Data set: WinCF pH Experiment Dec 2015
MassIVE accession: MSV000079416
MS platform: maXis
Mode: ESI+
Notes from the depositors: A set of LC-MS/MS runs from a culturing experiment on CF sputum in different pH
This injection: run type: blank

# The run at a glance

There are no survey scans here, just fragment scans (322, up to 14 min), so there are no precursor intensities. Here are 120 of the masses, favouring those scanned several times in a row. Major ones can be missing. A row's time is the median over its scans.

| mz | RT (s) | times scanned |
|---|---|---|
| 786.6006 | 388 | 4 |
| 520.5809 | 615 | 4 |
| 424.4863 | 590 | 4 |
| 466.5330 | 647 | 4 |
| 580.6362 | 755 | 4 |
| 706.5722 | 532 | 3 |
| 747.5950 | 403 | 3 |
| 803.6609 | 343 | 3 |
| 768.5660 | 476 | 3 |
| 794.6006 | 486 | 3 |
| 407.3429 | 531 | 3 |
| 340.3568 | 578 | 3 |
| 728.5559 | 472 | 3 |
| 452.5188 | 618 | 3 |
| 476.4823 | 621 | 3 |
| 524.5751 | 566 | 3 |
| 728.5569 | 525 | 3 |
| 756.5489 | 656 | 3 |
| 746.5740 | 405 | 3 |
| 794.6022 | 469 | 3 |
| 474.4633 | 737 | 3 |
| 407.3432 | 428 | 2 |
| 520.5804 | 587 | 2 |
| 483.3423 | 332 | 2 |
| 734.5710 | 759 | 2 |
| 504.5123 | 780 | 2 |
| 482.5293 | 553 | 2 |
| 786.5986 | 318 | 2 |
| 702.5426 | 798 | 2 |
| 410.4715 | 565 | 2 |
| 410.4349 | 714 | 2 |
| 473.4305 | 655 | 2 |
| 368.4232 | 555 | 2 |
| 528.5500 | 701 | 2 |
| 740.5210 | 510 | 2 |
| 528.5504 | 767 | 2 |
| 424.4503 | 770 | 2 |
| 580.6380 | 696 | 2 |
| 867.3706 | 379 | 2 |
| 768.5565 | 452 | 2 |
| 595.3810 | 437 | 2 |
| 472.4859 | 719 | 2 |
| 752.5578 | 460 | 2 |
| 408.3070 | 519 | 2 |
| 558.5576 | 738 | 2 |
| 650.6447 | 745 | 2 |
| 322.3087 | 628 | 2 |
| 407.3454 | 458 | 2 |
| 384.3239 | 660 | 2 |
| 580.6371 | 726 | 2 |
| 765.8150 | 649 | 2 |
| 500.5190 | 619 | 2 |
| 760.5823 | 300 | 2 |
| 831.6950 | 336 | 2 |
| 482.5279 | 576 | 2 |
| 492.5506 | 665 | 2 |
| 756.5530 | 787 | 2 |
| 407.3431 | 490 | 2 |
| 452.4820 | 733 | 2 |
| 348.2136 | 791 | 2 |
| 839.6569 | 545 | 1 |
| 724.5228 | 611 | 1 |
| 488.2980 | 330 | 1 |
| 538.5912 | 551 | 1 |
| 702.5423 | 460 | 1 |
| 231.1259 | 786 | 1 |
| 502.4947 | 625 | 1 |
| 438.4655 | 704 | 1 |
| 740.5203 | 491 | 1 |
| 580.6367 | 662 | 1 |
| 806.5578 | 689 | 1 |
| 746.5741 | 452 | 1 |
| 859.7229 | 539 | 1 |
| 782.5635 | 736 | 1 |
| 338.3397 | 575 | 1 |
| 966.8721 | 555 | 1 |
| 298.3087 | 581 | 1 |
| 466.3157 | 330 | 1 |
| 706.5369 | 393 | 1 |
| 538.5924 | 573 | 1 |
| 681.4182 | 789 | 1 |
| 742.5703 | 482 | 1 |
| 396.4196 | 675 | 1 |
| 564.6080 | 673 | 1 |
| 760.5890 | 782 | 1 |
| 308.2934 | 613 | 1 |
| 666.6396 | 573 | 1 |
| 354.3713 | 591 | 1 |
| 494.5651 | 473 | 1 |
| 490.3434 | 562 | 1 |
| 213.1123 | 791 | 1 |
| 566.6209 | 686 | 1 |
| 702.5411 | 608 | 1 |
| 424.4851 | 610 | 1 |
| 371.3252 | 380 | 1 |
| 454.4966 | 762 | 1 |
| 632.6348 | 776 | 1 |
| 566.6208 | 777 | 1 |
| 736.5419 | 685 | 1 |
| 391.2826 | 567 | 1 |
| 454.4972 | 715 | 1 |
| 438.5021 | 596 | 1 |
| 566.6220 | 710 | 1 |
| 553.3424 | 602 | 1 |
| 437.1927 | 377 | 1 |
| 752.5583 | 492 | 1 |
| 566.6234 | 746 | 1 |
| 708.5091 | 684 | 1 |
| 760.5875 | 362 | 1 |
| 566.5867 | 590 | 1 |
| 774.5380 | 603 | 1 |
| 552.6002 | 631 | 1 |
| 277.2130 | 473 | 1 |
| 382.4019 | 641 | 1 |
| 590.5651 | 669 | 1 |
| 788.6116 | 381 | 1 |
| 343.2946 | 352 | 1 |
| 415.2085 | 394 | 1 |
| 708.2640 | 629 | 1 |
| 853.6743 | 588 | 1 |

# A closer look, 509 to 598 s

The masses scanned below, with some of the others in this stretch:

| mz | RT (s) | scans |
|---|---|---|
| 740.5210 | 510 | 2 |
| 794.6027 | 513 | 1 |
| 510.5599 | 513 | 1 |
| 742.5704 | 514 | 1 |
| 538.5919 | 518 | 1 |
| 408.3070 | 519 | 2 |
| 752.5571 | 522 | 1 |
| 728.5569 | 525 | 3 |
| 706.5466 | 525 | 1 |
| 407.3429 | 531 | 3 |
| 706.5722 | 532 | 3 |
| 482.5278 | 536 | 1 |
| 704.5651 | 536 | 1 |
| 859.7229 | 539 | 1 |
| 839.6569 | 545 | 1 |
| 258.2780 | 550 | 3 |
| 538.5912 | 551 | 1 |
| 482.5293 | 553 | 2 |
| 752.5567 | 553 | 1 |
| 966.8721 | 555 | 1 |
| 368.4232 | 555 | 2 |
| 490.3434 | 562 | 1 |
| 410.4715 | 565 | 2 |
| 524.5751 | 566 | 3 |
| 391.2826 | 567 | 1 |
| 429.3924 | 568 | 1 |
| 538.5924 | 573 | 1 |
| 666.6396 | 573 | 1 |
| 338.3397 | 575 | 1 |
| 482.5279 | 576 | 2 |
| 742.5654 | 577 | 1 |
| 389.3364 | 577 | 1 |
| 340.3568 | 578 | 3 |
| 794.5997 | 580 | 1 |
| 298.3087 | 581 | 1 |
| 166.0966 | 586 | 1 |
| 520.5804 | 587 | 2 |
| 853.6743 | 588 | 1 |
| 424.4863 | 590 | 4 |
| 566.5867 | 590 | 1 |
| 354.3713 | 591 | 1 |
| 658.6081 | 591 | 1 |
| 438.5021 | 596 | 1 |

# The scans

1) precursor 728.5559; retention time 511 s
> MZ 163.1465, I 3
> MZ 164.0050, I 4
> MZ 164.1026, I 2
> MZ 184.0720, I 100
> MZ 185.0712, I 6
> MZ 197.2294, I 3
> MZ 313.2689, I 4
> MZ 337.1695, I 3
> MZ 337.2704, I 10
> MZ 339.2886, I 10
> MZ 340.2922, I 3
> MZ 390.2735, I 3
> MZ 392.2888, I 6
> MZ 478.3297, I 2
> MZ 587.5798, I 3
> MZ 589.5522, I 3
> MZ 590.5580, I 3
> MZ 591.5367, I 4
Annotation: Tentative composition C41H79NO7P+. Likely class: Glycerophospholipids.
Peak assignments:
m/z 337.2704 C21H37O3+
m/z 339.2886 C21H39O3+
m/z 392.2888 C20H43NO4P+

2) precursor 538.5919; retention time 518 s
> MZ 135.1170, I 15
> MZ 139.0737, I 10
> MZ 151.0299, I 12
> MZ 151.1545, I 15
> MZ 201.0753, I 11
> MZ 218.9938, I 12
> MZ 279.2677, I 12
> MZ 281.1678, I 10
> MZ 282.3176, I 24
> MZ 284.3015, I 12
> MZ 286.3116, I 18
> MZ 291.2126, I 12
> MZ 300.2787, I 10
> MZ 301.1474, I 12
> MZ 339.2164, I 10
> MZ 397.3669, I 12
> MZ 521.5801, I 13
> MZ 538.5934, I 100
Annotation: Tentative composition C36H76NO+. This scan alone may not settle the call.

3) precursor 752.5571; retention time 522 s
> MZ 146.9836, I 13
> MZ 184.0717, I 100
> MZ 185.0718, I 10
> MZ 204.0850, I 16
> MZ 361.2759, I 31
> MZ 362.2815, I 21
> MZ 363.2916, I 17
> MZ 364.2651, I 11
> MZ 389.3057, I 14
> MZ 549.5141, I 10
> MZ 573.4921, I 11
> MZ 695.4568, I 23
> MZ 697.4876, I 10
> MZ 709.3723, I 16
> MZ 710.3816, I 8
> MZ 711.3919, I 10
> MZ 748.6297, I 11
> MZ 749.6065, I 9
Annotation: Tentative composition C43H79NO7P+.
Peak assignments:
m/z 146.9836 C4H4O4P+
m/z 361.2759 C26H35N+•
m/z 363.2916 C26H37N+•

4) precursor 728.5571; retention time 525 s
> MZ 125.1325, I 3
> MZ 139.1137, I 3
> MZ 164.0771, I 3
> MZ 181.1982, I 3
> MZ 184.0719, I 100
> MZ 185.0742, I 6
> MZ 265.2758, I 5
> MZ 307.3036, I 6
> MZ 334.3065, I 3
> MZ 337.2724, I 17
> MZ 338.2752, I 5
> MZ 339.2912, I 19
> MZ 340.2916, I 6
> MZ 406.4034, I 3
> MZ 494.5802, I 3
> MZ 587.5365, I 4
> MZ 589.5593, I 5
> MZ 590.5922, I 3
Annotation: Ion formula C41H79NO7P+; adduct and structure open. Likely class: Glycerophospholipids.
Peak assignments:
m/z 337.2724 C21H37O3+
m/z 339.2912 C24H37N+•

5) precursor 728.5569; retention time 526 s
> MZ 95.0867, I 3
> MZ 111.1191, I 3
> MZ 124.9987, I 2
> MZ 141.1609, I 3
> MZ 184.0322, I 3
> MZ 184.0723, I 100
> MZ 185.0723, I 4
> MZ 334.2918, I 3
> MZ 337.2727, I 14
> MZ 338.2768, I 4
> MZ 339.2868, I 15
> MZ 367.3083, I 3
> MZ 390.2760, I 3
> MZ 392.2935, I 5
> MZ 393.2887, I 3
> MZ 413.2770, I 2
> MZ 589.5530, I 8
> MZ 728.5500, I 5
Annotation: Ion formula C41H79NO7P+; adduct and structure open. Likely class: Glycerophospholipids.
Peak assignments:
m/z 337.2727 C21H37O3+
m/z 339.2868 C21H39O3+
m/z 589.5530 C39H73O3+
m/z 728.5500 precursor

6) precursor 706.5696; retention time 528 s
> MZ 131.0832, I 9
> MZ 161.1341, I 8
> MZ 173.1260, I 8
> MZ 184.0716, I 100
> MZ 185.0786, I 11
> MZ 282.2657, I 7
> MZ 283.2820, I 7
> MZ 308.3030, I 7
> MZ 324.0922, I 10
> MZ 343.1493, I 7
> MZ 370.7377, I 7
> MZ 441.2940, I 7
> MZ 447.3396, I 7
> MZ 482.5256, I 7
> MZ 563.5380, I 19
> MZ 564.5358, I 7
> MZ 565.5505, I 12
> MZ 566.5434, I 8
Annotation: Tentative composition C39H81NO7P+. Likely class: Glycerophospholipids.
Peak assignments:
m/z 441.2940 C21H46O7P+
m/z 482.5256 C32H68NO+
m/z 563.5380 C37H71O3+
m/z 564.5358 C36H70NO3+
m/z 565.5505 C37H73O3+

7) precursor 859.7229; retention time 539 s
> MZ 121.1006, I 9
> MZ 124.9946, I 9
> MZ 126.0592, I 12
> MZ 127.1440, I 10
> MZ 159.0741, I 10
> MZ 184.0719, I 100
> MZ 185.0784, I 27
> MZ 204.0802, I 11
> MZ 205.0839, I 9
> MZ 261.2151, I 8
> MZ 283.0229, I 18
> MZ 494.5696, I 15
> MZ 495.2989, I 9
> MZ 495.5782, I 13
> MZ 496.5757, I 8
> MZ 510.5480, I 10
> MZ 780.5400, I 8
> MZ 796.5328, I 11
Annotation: Tentative composition C49H100N2O7P+.
Peak assignments:
m/z 121.1006 C9H13+
m/z 204.0802 C15H10N+
m/z 205.0839 C12H13O3+
m/z 261.2151 C13H29N2O3+

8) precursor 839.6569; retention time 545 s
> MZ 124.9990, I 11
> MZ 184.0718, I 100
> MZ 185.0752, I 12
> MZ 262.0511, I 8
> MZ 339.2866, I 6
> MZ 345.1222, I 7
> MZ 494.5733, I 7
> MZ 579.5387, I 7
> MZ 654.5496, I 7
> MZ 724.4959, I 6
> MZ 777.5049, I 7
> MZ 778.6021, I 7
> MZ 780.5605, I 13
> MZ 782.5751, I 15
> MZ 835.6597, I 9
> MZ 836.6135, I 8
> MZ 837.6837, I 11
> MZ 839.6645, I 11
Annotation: Likely the lipid PC O-40:5 (C48H88NO7P, [M+NH4]+).
Peak assignments:
m/z 124.9990 C2H6O4P+
m/z 339.2866 C21H39O3+
m/z 839.6645 precursor

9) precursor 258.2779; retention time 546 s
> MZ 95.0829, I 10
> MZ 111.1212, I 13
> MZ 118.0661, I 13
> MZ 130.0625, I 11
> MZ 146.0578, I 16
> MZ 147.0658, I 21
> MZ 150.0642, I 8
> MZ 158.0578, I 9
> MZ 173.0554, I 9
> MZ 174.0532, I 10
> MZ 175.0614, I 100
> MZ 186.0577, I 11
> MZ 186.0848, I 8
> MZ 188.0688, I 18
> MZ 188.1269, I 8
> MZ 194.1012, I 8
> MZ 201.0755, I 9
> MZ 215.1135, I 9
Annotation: No confident formula. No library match.

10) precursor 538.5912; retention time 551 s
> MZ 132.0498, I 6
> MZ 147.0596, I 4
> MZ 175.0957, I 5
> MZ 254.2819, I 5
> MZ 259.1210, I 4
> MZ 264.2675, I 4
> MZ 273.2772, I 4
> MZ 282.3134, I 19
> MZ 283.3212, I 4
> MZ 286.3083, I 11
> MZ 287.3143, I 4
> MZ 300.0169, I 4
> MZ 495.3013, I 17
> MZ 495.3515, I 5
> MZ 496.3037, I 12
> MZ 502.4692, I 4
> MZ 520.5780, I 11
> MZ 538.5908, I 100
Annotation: Tentative composition C36H76NO+. This scan alone may not settle the call.

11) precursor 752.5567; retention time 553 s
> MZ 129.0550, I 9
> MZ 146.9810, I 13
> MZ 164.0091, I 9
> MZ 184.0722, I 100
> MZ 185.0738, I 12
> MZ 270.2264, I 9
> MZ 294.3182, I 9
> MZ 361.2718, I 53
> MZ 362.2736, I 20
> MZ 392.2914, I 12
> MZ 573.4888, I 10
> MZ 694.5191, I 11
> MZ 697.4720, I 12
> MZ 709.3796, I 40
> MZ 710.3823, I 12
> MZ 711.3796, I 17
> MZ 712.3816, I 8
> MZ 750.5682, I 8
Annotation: Tentative composition C43H79NO7P+. Likely class: Glycerophospholipids.
Peak assignments:
m/z 129.0550 C6H9O3+
m/z 164.0091 C4H7NO4P+
m/z 361.2718 C23H37O3+
m/z 694.5191 C40H73NO6P+

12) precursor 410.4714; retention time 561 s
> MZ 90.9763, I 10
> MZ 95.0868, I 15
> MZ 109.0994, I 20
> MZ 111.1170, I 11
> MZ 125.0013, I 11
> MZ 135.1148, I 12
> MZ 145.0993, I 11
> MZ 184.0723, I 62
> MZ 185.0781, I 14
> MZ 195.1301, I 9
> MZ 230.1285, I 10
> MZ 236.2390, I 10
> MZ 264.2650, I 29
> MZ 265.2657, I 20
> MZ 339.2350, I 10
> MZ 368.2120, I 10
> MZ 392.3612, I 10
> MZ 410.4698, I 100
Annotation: By mass alone: 111.1170 C8H15+. No confident formula. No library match.

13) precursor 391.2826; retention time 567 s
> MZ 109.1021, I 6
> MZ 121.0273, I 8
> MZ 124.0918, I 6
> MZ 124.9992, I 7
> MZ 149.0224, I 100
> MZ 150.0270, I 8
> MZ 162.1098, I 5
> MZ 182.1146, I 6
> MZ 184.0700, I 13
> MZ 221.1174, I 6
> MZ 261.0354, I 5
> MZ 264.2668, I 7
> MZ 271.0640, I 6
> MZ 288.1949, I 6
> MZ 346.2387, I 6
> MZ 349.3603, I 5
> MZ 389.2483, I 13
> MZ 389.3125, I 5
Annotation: Likely formula C24H38O4 ([M+H]+, ion C24H39O4+). Likely class: Benzene and substituted derivatives.
Peak assignments:
m/z 121.0273 C7H5O2+
m/z 149.0224 C8H5O3+
m/z 221.1174 C13H17O3+
Structure candidates for C24H38O4 [M+H]+, most likely first:
7% 2-O-octan-3-yl 1-O-octyl benzene-1,2-dicarboxylate, CCCCCCCCOC(=O)c1ccccc1C(=O)OC(CC)CCCCC
6% Dioctyl Phthalate, CCCCCCCCOC(=O)c1ccccc1C(=O)OCCCCCCCC
5% 2-hexadecoxycarbonylbenzoic acid, CCCCCCCCCCCCCCCCOC(=O)c1ccccc1C(=O)O
82% none of these

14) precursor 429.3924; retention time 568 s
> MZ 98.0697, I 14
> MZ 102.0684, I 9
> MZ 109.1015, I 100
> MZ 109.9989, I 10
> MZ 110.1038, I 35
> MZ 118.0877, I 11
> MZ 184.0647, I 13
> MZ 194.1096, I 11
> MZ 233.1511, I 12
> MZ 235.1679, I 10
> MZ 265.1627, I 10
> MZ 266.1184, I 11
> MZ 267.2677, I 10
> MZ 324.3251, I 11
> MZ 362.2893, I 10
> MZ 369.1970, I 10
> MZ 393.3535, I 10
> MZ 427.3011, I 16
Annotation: By mass alone: 109.1015 C8H13+. No confident formula. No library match.

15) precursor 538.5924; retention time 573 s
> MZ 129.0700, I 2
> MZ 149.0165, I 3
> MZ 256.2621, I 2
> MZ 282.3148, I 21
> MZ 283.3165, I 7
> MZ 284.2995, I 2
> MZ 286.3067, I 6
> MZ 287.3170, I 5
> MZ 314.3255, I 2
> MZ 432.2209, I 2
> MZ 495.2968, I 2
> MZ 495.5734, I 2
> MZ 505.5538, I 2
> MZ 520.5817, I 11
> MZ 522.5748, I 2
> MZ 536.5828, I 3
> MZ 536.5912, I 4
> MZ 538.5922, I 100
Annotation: Tentative composition C36H76NO+. This scan alone may not settle the call.
Peak assignments:
m/z 256.2621 C16H34NO+
m/z 282.3148 C19H40N+
m/z 520.5817 C36H74N+
m/z 538.5922 precursor
Structure candidates for C36H75NO [M+H]+, most likely first:
10% N,N-dioctadecylhydroxylamine, CCCCCCCCCCCCCCCCCCN(O)CCCCCCCCCCCCCCCCCC
5% 36-aminohexatriacontan-1-ol, NCCCCCCCCCCCCCCCCCCCCCCCCCCCCCCCCCCCCO
3% 18-(octadecylamino)octadecan-7-ol, CCCCCCCCCCCCCCCCCCNCCCCCCCCCCCC(O)CCCCCC
3% N,N-didodecyldodecan-1-amine oxide, CCCCCCCCCCCC[N+]([O-])(CCCCCCCCCCCC)CCCCCCCCCCCC
79% none of these

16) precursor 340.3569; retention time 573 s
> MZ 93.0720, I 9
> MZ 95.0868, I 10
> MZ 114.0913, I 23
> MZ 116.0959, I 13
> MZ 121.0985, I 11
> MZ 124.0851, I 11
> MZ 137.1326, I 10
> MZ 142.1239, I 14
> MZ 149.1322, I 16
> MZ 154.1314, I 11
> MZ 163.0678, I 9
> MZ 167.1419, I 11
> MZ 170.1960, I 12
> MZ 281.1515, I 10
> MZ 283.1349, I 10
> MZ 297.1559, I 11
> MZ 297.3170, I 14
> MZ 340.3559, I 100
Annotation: Tentative composition C22H46NO+. This scan alone may not settle the call.

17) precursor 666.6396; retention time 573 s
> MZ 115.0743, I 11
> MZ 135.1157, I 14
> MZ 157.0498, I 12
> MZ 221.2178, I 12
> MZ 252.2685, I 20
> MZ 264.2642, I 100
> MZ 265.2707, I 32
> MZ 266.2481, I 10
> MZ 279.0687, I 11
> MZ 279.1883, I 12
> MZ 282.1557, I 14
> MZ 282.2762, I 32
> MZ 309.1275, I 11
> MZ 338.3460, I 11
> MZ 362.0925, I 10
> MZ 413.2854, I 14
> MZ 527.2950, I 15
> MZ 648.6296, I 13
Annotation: Losses from the precursor: H2O to 648.6296. By mass alone: 135.1157 C10H15+. No confident formula. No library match.

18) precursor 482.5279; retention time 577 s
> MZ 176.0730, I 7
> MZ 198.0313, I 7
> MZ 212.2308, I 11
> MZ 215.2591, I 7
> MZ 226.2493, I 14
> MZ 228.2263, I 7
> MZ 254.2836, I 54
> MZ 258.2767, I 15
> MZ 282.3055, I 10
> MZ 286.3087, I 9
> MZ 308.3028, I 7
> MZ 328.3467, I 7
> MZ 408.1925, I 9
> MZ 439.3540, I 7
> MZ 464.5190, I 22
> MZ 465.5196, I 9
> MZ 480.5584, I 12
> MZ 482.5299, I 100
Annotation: Ion formula C32H68NO+; adduct and structure open. This scan alone may not settle the call.

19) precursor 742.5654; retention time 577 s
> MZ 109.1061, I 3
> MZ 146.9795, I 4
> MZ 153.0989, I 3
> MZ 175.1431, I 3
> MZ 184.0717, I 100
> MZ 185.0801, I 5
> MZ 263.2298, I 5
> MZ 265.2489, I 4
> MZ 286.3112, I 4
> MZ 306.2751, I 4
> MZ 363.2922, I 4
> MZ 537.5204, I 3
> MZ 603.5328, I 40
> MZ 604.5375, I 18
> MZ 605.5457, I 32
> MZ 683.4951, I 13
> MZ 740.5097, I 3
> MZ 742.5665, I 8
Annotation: Tentatively the lipid PC O-34:3 (C42H80NO7P, [M+H]+). This scan alone may not settle the call.
Peak assignments:
m/z 185.0801 C9H13O4+
m/z 286.3112 C18H40NO+
m/z 603.5328 C39H71O4+
m/z 605.5457 C39H73O4+
m/z 683.4951 C39H72O7P+
m/z 742.5665 precursor

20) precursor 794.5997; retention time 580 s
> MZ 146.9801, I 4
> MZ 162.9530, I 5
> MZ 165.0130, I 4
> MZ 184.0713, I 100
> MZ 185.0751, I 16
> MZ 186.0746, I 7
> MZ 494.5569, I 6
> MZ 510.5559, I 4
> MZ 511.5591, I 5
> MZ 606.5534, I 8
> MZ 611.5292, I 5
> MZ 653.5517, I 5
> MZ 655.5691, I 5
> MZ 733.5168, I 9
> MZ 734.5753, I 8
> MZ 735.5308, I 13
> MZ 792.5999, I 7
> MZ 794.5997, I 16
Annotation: Ion formula C46H85NO7P+; adduct and structure open. Likely class: Glycerophospholipids.
Peak assignments:
m/z 510.5559 C34H72NO+
m/z 606.5534 C35H77NO4P+
m/z 653.5517 C43H73O4+
m/z 735.5308 C43H76O7P+
m/z 794.5997 precursor

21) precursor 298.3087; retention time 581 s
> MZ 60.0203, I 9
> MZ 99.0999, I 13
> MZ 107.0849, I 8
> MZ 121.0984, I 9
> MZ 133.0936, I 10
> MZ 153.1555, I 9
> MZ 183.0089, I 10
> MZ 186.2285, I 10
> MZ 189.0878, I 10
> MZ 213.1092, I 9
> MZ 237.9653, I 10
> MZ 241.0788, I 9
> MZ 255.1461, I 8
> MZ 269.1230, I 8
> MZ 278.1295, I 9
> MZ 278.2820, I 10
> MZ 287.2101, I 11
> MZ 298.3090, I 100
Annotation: Tentative composition C19H40NO+.

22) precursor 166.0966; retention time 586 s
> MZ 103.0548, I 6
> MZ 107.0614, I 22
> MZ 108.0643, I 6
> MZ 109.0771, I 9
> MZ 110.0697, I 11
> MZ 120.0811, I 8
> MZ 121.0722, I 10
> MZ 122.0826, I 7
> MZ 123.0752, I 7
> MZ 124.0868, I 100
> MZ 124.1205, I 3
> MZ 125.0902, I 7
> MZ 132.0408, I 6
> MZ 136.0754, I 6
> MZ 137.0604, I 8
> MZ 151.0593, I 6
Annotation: Likely formula C8H11N3O ([M+H]+, ion C8H12N3O+). This scan alone may not settle the call.
Peak assignments:
m/z 124.0868 C6H10N3+

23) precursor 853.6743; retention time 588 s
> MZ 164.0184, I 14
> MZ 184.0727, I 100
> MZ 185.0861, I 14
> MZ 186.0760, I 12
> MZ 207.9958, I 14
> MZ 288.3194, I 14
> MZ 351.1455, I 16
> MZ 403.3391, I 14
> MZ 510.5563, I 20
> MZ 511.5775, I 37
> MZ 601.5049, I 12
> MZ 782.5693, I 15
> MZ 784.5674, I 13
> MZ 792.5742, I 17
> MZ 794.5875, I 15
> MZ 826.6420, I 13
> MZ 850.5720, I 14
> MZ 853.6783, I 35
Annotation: Tentative composition C49H94N2O7P+.

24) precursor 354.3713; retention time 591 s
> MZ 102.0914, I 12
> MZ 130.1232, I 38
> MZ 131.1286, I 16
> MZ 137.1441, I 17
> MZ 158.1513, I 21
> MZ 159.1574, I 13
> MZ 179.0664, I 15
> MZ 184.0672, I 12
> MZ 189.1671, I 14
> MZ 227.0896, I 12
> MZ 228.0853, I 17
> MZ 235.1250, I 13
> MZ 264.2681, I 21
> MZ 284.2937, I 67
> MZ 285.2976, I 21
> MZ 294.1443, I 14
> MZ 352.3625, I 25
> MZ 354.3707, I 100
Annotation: Tentative composition C23H48NO+. Much of the strong signal is not assigned to this ion.

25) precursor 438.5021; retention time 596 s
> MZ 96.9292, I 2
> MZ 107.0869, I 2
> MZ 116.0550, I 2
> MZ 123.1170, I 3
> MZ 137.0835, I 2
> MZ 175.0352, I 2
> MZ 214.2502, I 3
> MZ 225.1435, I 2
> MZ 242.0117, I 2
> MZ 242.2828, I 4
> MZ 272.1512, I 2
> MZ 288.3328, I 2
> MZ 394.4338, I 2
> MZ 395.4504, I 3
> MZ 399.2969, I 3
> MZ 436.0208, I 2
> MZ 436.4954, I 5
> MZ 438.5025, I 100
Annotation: Tentative composition C30H64N+. This scan alone may not settle the call.

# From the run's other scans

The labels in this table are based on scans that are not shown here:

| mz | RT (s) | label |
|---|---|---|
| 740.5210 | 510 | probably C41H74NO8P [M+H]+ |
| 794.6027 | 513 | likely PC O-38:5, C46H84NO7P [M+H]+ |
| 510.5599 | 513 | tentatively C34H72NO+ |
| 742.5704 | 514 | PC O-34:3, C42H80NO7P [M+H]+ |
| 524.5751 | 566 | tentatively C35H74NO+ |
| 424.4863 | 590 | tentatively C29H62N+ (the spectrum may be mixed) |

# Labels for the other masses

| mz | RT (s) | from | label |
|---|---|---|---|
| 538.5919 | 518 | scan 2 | tentatively C36H76NO+ |
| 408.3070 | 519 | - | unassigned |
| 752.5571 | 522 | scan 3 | tentatively C43H79NO7P+ |
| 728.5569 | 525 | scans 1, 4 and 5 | tentatively C41H79NO7P+ |
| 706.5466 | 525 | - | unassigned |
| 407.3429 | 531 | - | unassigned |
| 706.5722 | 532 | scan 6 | tentatively C39H81NO7P+ |
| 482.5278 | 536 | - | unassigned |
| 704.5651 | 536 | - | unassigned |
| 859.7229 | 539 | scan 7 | tentatively C49H100N2O7P+ |
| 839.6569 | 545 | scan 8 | likely PC O-40:5, C48H88NO7P [M+NH4]+ |
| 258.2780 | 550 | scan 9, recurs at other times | unassigned (perhaps background, or a peak's tail) |
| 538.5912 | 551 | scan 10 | tentatively C36H76NO+ |
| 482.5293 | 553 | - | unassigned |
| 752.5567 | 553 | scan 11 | tentatively C43H79NO7P+ |
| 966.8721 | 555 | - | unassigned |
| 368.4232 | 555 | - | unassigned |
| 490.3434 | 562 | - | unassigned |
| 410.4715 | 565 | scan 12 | unassigned |
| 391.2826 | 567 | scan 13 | probably C24H38O4 [M+H]+ |
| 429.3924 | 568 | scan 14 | unassigned |
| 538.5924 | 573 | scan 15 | tentatively C36H76NO+ |
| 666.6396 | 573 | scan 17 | unassigned |
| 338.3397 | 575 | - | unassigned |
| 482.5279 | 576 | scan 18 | probably C32H68NO+ |
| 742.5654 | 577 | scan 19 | tentatively PC O-34:3, C42H80NO7P [M+H]+ |
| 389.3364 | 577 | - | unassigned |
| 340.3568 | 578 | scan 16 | tentatively C22H46NO+ |
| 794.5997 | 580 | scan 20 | C46H85NO7P+ |
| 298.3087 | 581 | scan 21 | tentatively C19H40NO+ |
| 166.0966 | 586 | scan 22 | probably C8H11N3O [M+H]+ |
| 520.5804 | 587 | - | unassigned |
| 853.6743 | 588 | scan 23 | tentatively C49H94N2O7P+ |
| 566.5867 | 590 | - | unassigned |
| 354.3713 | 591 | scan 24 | tentatively C23H48NO+ (the spectrum may be mixed) |
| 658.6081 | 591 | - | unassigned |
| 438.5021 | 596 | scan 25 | tentatively C30H64N+ |